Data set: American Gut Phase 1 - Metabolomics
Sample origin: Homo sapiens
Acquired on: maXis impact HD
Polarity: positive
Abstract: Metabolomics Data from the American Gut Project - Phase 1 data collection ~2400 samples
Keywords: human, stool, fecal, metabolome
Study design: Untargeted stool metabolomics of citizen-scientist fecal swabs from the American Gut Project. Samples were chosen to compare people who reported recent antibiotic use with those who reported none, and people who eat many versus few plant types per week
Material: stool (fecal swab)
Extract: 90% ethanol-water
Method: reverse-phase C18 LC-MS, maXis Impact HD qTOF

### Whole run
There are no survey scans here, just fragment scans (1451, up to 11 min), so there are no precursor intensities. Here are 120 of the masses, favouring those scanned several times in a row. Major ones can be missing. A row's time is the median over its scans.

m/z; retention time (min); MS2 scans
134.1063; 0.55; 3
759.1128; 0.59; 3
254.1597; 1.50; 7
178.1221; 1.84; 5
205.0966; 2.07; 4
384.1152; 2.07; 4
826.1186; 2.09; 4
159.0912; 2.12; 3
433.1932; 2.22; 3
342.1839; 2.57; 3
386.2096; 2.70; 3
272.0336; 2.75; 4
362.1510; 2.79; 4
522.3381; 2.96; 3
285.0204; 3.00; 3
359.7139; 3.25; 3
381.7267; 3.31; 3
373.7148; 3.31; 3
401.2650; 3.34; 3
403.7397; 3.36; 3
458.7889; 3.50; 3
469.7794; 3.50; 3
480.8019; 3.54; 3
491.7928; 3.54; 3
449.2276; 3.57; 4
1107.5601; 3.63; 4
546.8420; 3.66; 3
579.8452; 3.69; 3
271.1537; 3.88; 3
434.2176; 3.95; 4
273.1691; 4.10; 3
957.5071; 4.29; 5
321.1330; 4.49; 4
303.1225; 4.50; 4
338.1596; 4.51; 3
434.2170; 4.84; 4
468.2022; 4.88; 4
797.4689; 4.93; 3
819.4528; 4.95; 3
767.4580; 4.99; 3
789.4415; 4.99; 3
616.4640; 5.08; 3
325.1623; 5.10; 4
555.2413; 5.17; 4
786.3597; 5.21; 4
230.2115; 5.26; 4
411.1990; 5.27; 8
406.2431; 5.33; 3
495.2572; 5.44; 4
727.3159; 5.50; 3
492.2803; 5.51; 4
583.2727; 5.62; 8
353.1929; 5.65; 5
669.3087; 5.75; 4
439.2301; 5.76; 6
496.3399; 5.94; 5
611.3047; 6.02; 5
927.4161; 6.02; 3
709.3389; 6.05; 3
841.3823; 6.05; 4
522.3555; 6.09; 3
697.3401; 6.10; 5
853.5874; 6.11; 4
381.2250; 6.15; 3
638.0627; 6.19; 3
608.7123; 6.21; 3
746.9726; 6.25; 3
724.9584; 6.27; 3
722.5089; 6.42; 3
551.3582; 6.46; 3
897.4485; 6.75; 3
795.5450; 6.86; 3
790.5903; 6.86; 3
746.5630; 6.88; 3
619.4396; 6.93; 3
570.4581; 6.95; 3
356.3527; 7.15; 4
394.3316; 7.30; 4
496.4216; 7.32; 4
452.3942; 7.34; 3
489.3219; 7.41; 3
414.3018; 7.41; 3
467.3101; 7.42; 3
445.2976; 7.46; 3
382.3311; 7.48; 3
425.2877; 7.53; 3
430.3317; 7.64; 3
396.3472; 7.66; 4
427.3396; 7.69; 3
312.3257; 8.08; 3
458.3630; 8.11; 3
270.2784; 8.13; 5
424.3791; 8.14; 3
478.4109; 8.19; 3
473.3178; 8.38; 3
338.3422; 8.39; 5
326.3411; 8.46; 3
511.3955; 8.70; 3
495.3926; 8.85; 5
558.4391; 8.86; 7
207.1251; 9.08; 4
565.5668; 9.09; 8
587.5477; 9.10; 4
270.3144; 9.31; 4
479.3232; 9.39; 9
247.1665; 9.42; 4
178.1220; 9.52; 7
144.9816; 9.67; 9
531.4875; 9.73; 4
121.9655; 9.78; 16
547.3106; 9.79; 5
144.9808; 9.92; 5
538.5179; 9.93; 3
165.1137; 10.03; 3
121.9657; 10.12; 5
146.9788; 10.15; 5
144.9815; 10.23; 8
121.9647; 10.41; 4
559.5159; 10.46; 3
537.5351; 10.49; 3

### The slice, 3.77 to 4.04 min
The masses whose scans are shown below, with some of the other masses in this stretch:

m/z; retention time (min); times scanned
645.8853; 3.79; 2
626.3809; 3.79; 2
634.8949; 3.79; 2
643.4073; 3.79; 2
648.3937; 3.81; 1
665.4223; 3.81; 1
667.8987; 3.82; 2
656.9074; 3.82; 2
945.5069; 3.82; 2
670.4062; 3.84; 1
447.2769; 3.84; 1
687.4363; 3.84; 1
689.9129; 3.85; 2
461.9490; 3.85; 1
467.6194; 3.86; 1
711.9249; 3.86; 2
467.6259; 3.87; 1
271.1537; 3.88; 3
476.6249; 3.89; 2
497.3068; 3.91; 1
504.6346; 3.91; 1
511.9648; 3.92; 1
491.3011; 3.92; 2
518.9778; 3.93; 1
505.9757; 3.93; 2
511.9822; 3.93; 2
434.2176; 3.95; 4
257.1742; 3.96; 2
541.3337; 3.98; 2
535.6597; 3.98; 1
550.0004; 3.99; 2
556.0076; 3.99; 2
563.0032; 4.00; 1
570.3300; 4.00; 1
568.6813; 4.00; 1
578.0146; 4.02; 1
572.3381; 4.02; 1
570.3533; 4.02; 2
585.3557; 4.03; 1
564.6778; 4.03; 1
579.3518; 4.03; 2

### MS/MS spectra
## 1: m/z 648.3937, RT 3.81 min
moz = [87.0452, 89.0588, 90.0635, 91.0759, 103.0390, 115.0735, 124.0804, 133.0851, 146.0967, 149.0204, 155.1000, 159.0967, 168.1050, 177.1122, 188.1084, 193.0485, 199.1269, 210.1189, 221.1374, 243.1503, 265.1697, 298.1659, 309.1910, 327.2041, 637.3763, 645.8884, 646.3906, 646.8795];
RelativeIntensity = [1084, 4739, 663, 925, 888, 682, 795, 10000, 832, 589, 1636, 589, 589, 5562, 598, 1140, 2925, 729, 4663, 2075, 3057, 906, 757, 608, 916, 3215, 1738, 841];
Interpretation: Tentative composition C32H58NO12+. A better scan would help confirm this. (p = 0.79).
Assigned peaks: 89.0588 C4H9O2+ | 91.0759 C4H11O2+ | 103.0390 C4H7O3+ | 133.0851 C6H13O3+ | 146.0967 C10H12N+ | 177.1122 C8H17O4+ | 193.0485 C10H9O4+ | 221.1374 C10H21O5+ | 309.1910 C14H29O7+

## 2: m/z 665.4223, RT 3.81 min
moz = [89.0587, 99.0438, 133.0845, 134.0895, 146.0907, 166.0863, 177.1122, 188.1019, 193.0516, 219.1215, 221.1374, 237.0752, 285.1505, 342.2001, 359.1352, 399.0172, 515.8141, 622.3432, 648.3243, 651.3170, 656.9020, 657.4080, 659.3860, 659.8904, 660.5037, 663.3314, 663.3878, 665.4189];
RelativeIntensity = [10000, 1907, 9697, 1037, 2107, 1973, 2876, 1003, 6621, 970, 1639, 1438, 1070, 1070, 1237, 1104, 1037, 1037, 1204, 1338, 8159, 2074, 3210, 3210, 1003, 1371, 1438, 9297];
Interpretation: Tentative composition C32H66KO11+. A better scan would help confirm this.

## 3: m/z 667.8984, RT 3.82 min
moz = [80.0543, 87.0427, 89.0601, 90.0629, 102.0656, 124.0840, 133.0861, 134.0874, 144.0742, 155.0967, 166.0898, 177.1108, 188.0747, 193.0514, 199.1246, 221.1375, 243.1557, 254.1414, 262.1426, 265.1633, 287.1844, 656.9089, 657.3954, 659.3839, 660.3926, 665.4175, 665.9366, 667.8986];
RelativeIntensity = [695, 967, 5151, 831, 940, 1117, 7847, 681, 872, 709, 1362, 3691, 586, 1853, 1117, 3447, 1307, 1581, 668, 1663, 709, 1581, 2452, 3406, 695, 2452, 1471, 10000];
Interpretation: By mass alone: 133.0861 C6H13O3+, 102.0656 C3H8N3O+, 89.0601 C4H9O2+. No formula scored well. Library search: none.

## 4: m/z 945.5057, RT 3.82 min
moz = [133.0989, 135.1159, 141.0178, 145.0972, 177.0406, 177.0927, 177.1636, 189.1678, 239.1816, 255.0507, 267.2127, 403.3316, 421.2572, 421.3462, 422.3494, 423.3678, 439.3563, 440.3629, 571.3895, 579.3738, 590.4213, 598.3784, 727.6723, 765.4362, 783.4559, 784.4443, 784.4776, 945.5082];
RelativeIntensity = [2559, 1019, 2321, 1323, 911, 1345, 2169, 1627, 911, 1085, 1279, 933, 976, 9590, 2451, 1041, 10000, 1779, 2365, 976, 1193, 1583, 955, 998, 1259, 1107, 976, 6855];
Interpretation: [M+H]+ of C47H76O19; a weak lead is Kudzusaponin SA2, CC1(C)CC2C3=CCC4C5(C)CCC(OC6OC(C(=O)O)C(O)C(O)C6OC6OC(CO)C(O)C(O)C6O)C(C)(CO)C5CCC4(C)C3(C)CCC2(C)C(OC2OCC(O)C(O)C2O)C1O or something close to it. (p = 0.51).
Possible structures for C47H76O19 [M+H]+ (probability): Kudzusaponin SA2, CC1(C)CC2C3=CCC4C5(C)CCC(OC6OC(C(=O)O)C(O)C(O)C6OC6OC(CO)C(O)C(O)C6O)C(C)(CO)C5CCC4(C)C3(C)CCC2(C)C(OC2OCC(O)C(O)C2O)C1O: 39% | CC1(C)CC2C3=CCC4C5(C)CCC(OC6OC(C(=O)O)C(O)C(O)C6O)C(C)(CO)C5CCC4(C)C3(C)CCC2(C)C(OC2OCC(O)C(OC3OC(CO)C(O)C(O)C3O)C2O)C1O: 13% | CC1(C)CC2C3=CCC4C5(C)CCC(OC6OC(C(=O)O)C(O)C(O)C6OC6OC(CO)C(O)C(O)C6O)C(C)(CO)C5CCC4(C)C3(C)CCC2(C)C(O)C1OC1OCC(O)C(O)C1O: 3% | not listed: 45%
Assigned peaks: 135.1159 C10H15+ | 141.0178 C6H5O4+ | 177.1636 C13H21+ | 421.2572 C24H37O6+ | 421.3462 C30H45O+ | 439.3563 C30H47O2+ | 440.3629 C30H48O2+• | 579.3738 C29H55O11+ | 784.4443 C37H68O17+• | 945.5082 C47H77O19+ (precursor)

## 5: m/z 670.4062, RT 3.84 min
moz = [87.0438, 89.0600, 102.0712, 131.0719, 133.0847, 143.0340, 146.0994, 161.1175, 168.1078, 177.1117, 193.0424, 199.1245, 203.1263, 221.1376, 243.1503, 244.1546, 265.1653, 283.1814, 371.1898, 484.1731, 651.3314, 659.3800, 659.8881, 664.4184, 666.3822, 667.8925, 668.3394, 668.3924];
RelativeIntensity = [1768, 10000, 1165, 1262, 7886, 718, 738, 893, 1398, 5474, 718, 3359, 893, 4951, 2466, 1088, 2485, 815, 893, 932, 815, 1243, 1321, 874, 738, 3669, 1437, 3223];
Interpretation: By mass alone: 161.1175 C8H17O3+, 89.0600 C4H9O2+, 87.0438 C4H7O2+. No formula scored well. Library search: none.

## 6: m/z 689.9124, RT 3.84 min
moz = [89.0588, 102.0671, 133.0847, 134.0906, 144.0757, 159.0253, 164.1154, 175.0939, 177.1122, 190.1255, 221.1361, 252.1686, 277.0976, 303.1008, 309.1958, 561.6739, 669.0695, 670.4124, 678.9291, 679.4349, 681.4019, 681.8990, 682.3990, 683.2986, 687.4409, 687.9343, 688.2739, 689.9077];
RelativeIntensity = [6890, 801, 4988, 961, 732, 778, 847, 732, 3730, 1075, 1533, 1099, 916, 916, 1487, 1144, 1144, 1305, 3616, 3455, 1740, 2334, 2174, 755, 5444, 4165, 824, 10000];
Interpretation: By mass alone: 144.0757 C5H10N3O2+, 89.0588 C4H9O2+. No formula scored well. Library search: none.

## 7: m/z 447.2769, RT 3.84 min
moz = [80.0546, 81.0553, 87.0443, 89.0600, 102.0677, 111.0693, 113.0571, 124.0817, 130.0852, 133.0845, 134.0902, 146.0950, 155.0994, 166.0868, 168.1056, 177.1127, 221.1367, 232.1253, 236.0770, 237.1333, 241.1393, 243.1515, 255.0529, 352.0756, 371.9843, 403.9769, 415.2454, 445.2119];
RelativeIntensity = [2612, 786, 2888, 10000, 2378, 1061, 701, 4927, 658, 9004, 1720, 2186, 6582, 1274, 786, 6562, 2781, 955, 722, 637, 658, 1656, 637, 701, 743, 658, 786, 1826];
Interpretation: By mass alone: 89.0600 C4H9O2+, 87.0443 C4H7O2+. No formula scored well. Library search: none.

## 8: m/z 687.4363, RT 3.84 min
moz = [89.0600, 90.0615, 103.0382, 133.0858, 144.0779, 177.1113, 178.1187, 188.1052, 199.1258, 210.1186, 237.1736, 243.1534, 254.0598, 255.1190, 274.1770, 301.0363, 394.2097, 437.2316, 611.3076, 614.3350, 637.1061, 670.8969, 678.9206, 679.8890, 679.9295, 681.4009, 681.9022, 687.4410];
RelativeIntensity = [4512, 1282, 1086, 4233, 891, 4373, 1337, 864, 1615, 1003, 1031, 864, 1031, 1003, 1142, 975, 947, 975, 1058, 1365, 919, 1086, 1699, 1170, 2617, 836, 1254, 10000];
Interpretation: By mass alone: 133.0858 C6H13O3+, 103.0382 C4H7O3+, 89.0600 C4H9O2+. No formula scored well. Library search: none.

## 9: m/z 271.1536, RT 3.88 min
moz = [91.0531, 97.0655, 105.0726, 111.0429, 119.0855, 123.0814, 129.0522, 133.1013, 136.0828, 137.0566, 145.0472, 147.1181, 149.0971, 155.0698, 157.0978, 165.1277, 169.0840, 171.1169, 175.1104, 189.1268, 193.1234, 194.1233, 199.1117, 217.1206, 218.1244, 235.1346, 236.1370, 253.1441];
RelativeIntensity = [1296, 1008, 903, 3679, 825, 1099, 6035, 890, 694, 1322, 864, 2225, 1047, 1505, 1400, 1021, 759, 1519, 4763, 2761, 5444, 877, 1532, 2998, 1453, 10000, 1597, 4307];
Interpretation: Composition C14H23O5+; not identified further. A better scan would help confirm this.

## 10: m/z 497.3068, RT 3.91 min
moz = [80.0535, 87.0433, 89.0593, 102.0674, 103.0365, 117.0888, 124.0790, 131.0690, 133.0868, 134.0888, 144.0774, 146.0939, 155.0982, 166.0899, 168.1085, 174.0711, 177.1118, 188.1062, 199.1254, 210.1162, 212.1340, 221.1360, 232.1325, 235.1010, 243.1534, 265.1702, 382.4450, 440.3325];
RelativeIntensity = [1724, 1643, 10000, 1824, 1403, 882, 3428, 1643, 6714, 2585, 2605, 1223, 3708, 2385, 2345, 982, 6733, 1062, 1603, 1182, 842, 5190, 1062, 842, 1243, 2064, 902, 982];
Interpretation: By mass alone: 89.0593 C4H9O2+, 87.0433 C4H7O2+. No formula scored well. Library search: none.

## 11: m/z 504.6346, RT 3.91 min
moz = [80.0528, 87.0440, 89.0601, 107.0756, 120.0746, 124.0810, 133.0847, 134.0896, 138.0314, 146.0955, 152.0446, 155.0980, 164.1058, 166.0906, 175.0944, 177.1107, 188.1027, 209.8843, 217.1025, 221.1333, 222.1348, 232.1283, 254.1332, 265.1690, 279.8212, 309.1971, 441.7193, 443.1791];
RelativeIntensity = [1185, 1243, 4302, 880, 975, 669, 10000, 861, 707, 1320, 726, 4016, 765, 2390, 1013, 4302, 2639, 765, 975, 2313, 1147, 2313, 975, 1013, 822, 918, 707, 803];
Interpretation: By mass alone: 152.0446 C6H6N3O2+, 146.0955 C10H12N+, 89.0601 C4H9O2+, 87.0440 C4H7O2+. No formula scored well. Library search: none.

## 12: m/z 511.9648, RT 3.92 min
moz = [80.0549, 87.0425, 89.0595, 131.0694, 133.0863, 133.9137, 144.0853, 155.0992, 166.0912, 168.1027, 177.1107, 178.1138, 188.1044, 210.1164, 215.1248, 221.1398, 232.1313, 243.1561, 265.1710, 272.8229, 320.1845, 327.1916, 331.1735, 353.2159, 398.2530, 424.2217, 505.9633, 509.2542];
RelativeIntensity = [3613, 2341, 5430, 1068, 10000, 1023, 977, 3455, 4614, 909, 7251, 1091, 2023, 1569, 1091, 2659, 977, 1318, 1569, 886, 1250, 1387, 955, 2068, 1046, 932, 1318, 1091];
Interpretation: By mass alone: 133.0863 C6H13O3+, 89.0595 C4H9O2+. No formula scored well. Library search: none.

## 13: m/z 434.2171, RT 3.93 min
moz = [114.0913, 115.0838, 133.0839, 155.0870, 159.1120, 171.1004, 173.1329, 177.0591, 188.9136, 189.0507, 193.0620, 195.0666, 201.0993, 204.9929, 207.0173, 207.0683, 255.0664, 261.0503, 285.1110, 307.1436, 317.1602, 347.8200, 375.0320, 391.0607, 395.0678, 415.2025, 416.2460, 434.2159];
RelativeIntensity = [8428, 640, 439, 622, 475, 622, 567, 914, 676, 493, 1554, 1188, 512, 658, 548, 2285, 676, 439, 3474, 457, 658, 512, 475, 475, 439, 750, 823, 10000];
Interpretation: Tentatively mycophenolate mofetil, COc1c(C)c2c(c(O)c1CC=C(C)CCC(=O)OCCN1CCOCC1)C(=O)OC2 (C23H31NO7, [M+H]+). (p = 0.56). Likely class: Isocoumarans.
Possible structures for C23H31NO7 [M+H]+ (probability): mycophenolate mofetil, COc1c(C)c2c(c(O)c1CC=C(C)CCC(=O)OCCN1CCOCC1)C(=O)OC2: 56% | COc1c(O)c2c(c(C)c1CC=C(C)CCC(=O)OCCN1CCOCC1)COC2=O: 11% | COc1c(C)c2c(c(OCCN3CCOCC3)c1CC=C(C)CCC(=O)O)C(=O)OC2: 6% | COc1c(C)c2c(c(O)c1CC=C(C)CCC(=O)OCCN1CCOCC1)C(=O)CO2: 6% | not listed: 21%
Assigned peaks: 114.0913 C6H12NO+ | 171.1004 C9H15O3+ | 173.1329 C13H17+ | 195.0666 C13H9NO+• | 207.0683 C14H9NO+• | 285.1110 C17H17O4+ | 317.1602 C15H25O7+ | 434.2159 C23H32NO7+ (precursor)

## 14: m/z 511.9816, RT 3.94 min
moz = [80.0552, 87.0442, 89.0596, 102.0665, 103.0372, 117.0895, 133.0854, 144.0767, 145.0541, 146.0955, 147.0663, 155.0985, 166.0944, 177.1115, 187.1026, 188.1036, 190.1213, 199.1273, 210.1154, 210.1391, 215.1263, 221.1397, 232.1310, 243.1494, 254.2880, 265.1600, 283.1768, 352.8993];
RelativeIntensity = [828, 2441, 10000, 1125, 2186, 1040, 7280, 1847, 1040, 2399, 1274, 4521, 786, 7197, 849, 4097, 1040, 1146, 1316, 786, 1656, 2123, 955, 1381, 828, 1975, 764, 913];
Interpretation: By mass alone: 147.0663 C7H7N4+, 146.0955 C10H12N+, 89.0596 C4H9O2+, 87.0442 C4H7O2+. No formula scored well. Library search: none.

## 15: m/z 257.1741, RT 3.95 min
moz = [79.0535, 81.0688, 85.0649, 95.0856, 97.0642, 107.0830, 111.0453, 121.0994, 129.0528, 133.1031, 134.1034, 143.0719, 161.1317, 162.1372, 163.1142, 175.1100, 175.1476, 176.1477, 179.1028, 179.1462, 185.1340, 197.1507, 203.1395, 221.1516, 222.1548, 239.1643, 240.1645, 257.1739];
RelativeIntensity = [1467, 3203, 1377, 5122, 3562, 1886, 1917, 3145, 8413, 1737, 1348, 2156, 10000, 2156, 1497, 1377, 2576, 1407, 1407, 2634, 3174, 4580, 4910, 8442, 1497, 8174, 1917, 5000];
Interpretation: Tentative composition C14H25O4+.

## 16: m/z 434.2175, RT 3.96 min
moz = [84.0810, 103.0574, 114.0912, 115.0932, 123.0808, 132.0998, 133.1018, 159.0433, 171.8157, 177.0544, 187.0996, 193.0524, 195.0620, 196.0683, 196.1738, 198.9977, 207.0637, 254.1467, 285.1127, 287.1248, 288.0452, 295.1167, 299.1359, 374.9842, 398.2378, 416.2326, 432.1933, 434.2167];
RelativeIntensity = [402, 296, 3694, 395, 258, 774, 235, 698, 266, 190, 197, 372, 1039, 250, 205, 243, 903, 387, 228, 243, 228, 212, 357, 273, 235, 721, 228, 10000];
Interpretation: mycophenolate mofetil, COc1c(C)c2c(c(O)c1CC=C(C)CCC(=O)OCCN1CCOCC1)C(=O)OC2 or a close isomer (C23H31NO7, [M+H]+). (p = 0.97). Likely class: Isocoumarans.
Possible structures for C23H31NO7 [M+H]+ (probability): mycophenolate mofetil, COc1c(C)c2c(c(O)c1CC=C(C)CCC(=O)OCCN1CCOCC1)C(=O)OC2: 28% | COc1c(O)c2c(c(C)c1CC=C(C)CCC(=O)OCCN1CCOCC1)COC2=O: 21% | COc1c(C)c2c(c(O)c1CC=C(C)CCC(=O)OCCN1CCOCC1)C(=O)CO2: 8% | COc1c(C)c2c(c(O)c1CC=C(C)CCC(=O)OC(C)N1CCOCC1)C(=O)OC2: 5% | not listed: 38%
Assigned peaks: 84.0810 C5H10N+ | 114.0912 C6H12NO+ | 123.0808 C8H11O+ | 159.0433 C10H7O2+ | 177.0544 C10H9O3+ | 193.0524 C13H7NO+• | 207.0637 C11H11O4+ | 285.1127 C17H17O4+ | 295.1167 C15H19O6+ | 434.2167 C23H32NO7+ (precursor)

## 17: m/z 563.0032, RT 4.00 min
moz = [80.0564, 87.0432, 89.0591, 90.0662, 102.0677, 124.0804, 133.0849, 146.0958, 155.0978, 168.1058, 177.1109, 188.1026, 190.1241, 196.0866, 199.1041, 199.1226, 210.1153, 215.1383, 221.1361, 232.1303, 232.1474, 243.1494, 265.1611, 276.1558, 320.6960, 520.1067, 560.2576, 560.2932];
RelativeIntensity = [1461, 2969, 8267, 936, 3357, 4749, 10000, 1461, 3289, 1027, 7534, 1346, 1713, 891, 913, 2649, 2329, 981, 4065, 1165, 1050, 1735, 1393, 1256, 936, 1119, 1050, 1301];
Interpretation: By mass alone: 146.0958 C10H12N+, 89.0591 C4H9O2+, 87.0432 C4H7O2+. No formula scored well. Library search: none.

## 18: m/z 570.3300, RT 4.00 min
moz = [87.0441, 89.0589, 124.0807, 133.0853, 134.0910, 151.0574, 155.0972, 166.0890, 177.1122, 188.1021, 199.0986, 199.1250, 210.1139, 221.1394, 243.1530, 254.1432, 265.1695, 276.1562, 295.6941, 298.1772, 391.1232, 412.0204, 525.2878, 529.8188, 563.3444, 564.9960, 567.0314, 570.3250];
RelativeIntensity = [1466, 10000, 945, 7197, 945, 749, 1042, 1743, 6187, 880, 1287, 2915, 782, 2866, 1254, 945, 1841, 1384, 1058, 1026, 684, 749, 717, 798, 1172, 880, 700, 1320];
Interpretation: By mass alone: 89.0589 C4H9O2+, 87.0441 C4H7O2+. No formula scored well. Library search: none.

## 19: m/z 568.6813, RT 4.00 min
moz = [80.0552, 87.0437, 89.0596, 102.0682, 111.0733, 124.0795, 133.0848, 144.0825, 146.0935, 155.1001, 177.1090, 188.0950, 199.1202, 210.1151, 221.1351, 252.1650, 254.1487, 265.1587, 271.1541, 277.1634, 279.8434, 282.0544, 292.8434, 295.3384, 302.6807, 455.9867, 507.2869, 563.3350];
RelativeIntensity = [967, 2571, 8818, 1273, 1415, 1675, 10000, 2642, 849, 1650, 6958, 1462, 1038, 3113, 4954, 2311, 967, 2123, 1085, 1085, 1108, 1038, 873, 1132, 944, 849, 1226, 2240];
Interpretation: By mass alone: 89.0596 C4H9O2+, 87.0437 C4H7O2+. No formula scored well. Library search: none.

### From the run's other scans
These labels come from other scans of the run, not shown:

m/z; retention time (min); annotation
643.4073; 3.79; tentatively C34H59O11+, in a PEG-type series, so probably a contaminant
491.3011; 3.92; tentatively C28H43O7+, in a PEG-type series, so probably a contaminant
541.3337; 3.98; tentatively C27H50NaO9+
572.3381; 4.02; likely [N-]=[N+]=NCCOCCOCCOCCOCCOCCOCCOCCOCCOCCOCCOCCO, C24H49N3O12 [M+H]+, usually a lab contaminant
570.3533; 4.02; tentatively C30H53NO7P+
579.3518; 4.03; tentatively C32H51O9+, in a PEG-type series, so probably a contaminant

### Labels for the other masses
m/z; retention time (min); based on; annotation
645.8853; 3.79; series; likely an ethoxylated polymer, one of a series 44.026 Da apart in neutral mass
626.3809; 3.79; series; likely an ethoxylated polymer, one of a series 44.026 Da apart in neutral mass
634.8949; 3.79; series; likely an ethoxylated polymer, one of a series 44.026 Da apart in neutral mass
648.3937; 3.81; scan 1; tentatively C32H58NO12+, in a PEG-type series, so probably a contaminant
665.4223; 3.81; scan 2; tentatively C32H66KO11+
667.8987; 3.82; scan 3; no label
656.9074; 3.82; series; likely an ethoxylated polymer, one of a series 44.026 Da apart in neutral mass
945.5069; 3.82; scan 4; tentatively Kudzusaponin SA2 or an isomer, C47H76O19 [M+H]+
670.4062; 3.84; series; likely an ethoxylated polymer, one of a series 44.026 Da apart in neutral mass
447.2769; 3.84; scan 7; no label
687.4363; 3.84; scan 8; no label
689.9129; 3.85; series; likely an ethoxylated polymer, one of a series 44.026 Da apart in neutral mass
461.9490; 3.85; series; likely an ethoxylated polymer, one of a series 44.026 Da apart in neutral mass
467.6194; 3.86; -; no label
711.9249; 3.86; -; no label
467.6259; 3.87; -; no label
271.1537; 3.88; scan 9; probably C14H23O5+
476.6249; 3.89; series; likely an ethoxylated polymer, one of a series 44.026 Da apart in neutral mass
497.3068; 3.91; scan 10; no label
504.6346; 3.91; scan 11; no label
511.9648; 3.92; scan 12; no label
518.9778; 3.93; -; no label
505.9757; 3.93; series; likely an ethoxylated polymer, one of a series 44.026 Da apart in neutral mass
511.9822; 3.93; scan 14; no label
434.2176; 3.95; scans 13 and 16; mycophenolate mofetil or an isomer, C23H31NO7 [M+H]+
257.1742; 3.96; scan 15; tentatively C14H25O4+
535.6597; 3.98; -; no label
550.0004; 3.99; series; likely an ethoxylated polymer, one of a series 44.026 Da apart in neutral mass
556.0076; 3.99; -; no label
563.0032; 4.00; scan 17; no label
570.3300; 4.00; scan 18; no label
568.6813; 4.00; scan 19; no label
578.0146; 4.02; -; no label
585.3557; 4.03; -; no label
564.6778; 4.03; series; likely an ethoxylated polymer, one of a series 44.026 Da apart in neutral mass